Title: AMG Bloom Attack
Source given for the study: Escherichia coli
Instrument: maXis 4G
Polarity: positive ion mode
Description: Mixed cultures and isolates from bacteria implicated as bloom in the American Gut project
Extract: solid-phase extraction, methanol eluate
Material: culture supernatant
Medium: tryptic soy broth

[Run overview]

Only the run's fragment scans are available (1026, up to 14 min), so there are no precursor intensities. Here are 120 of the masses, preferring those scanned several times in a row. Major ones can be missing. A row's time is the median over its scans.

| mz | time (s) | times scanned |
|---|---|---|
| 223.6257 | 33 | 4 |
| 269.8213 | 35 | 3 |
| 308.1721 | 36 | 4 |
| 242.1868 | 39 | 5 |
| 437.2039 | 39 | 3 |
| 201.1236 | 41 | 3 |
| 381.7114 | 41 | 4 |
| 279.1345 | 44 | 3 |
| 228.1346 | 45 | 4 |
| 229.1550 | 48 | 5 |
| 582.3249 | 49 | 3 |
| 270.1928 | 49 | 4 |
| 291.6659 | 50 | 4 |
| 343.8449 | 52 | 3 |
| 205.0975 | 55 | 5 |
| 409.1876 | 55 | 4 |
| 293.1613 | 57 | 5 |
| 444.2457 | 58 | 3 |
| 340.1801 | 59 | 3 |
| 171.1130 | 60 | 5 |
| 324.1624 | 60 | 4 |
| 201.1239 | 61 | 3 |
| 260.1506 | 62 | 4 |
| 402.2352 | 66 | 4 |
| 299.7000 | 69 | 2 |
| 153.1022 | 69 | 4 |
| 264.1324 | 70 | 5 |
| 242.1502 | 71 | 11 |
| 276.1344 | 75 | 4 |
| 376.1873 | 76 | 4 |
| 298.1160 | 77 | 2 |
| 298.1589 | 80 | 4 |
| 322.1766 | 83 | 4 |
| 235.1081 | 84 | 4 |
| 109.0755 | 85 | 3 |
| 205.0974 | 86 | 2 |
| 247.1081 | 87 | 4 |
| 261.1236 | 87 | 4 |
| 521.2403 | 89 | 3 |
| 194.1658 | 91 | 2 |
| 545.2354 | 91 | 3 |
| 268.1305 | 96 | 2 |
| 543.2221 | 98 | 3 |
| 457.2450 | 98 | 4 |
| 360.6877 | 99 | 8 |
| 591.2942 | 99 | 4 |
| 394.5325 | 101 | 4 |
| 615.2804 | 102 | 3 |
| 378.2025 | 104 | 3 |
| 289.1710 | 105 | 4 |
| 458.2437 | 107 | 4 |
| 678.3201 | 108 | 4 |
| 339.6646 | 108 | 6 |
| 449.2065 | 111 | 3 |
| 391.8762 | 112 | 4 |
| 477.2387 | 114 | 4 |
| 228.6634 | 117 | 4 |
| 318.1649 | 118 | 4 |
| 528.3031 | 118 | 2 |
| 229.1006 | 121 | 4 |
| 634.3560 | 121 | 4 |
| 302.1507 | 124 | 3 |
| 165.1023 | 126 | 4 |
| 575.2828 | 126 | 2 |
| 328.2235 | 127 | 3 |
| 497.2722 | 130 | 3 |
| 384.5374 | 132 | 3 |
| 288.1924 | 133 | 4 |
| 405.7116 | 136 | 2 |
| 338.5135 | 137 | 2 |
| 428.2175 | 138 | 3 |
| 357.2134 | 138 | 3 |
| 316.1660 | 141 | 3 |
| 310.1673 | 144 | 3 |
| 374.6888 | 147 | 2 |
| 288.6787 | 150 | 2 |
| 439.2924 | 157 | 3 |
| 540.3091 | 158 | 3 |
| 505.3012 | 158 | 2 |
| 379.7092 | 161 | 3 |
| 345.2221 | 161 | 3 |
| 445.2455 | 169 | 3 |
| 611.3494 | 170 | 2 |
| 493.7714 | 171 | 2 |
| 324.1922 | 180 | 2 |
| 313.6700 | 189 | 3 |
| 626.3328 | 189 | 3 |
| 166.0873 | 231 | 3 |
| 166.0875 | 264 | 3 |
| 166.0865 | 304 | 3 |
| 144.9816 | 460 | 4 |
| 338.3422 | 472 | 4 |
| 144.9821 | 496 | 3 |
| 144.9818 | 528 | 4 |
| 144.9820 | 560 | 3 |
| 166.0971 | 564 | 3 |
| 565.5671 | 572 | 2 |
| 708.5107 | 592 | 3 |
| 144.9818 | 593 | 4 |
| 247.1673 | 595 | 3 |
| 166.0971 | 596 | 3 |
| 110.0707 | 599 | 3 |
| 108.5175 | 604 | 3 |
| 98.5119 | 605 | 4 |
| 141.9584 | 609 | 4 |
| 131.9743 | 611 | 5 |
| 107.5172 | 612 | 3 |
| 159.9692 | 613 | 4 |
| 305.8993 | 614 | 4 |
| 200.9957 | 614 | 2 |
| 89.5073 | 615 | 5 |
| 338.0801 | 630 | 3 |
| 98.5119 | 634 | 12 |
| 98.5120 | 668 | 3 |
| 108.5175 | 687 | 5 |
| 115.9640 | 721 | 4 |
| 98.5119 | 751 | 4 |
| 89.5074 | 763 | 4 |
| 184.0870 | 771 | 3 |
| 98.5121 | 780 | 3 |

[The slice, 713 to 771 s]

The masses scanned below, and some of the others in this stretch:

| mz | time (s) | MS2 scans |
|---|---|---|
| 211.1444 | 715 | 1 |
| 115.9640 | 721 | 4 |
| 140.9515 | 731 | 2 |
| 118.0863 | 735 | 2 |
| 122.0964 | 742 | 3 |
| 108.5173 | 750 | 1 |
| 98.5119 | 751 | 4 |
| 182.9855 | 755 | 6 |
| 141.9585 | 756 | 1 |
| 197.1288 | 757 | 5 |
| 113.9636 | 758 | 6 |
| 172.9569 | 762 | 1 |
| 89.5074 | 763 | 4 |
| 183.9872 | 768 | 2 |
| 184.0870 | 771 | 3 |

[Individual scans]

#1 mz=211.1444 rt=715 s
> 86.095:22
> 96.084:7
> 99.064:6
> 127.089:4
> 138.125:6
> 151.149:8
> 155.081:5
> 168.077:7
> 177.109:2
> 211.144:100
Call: Assigned ions: 155.081 C7H11N2O2+, 86.095 C5H12N+. C11H19N2O2+; most likely C11H18N2O2 as [M+H]+. No structure assigned.

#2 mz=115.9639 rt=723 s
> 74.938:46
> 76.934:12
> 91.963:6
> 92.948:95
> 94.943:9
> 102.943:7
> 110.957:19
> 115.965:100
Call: Likely inorganic or metal-containing ion.

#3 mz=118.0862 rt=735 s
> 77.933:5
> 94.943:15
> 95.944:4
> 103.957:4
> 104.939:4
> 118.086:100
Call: Ion formula probably C5H12NO2+.

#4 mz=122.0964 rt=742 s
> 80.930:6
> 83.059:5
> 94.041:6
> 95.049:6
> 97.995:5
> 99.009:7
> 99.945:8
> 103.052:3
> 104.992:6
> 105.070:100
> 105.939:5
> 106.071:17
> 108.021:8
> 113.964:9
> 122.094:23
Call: The ion is C8H12N+. Likely class: Benzene and substituted derivatives. This scan alone may not settle the call.

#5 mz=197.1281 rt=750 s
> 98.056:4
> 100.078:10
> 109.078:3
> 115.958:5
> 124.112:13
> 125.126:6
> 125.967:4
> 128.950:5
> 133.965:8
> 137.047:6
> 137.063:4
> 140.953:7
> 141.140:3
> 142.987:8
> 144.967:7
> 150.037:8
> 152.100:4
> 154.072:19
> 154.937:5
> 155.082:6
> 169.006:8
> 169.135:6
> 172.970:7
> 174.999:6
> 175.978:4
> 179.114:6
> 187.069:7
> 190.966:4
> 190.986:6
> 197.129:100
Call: Ion formula probably C10H17N2O2+.

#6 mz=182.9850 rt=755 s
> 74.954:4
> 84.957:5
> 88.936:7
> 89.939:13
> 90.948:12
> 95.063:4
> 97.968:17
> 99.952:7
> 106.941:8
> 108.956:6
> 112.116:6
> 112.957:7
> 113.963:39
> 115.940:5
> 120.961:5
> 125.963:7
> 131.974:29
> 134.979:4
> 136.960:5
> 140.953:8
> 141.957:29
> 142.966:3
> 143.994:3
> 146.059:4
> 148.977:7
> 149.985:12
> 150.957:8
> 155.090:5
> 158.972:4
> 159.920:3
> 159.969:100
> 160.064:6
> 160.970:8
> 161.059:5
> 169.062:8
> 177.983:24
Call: Likely inorganic or metal-containing ion.

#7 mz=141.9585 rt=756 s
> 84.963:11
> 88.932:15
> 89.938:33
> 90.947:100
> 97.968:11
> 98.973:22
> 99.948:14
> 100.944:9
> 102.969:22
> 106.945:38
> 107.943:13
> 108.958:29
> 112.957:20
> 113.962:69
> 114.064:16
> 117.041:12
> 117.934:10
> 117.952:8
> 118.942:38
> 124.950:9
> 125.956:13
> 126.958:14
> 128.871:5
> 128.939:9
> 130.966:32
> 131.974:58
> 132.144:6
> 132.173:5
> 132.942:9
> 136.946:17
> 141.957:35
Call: Likely inorganic or metal-containing ion.

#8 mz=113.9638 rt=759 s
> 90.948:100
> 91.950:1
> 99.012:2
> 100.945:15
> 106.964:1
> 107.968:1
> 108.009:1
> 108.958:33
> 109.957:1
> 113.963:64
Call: Probably not a sample metabolite as such: iron adduct ion, FeC2H4NO+.

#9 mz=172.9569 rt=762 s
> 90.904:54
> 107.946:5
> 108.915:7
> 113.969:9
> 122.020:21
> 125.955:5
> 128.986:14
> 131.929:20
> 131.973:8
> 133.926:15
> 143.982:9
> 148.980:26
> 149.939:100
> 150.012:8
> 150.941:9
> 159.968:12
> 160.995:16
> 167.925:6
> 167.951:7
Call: Likely inorganic or metal-containing ion.

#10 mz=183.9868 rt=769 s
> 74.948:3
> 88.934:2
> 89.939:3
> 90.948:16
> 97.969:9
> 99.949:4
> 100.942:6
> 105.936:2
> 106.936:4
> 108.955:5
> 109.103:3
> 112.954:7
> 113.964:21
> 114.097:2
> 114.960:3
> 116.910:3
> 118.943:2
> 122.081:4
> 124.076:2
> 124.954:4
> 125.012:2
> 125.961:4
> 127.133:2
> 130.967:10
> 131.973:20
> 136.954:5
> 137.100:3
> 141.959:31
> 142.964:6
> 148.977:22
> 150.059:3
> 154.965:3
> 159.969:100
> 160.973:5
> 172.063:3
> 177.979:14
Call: Likely inorganic or metal-containing ion.

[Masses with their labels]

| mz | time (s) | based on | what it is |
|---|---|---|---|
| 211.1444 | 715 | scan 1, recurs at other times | probably C11H18N2O2 [M+H]+ (perhaps background, or a peak's tail) |
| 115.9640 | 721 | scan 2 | probably an inorganic or metal-containing ion |
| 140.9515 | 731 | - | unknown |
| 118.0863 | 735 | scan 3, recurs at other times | tentatively C5H12NO2+ (perhaps background, or a peak's tail) |
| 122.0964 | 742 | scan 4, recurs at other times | probably C8H12N+ (perhaps background, or a peak's tail) |
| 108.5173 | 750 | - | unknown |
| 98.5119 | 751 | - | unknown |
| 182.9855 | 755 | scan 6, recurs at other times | probably an inorganic or metal-containing ion (perhaps background, or a peak's tail) |
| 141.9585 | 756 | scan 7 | probably an inorganic or metal-containing ion |
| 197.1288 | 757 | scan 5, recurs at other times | tentatively C10H17N2O2+ (perhaps background, or a peak's tail) |
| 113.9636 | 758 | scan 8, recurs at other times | probably an iron adduct ion (perhaps background, or a peak's tail) |
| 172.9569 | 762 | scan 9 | probably an inorganic or metal-containing ion |
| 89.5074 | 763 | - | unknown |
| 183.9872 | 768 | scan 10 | probably an inorganic or metal-containing ion |
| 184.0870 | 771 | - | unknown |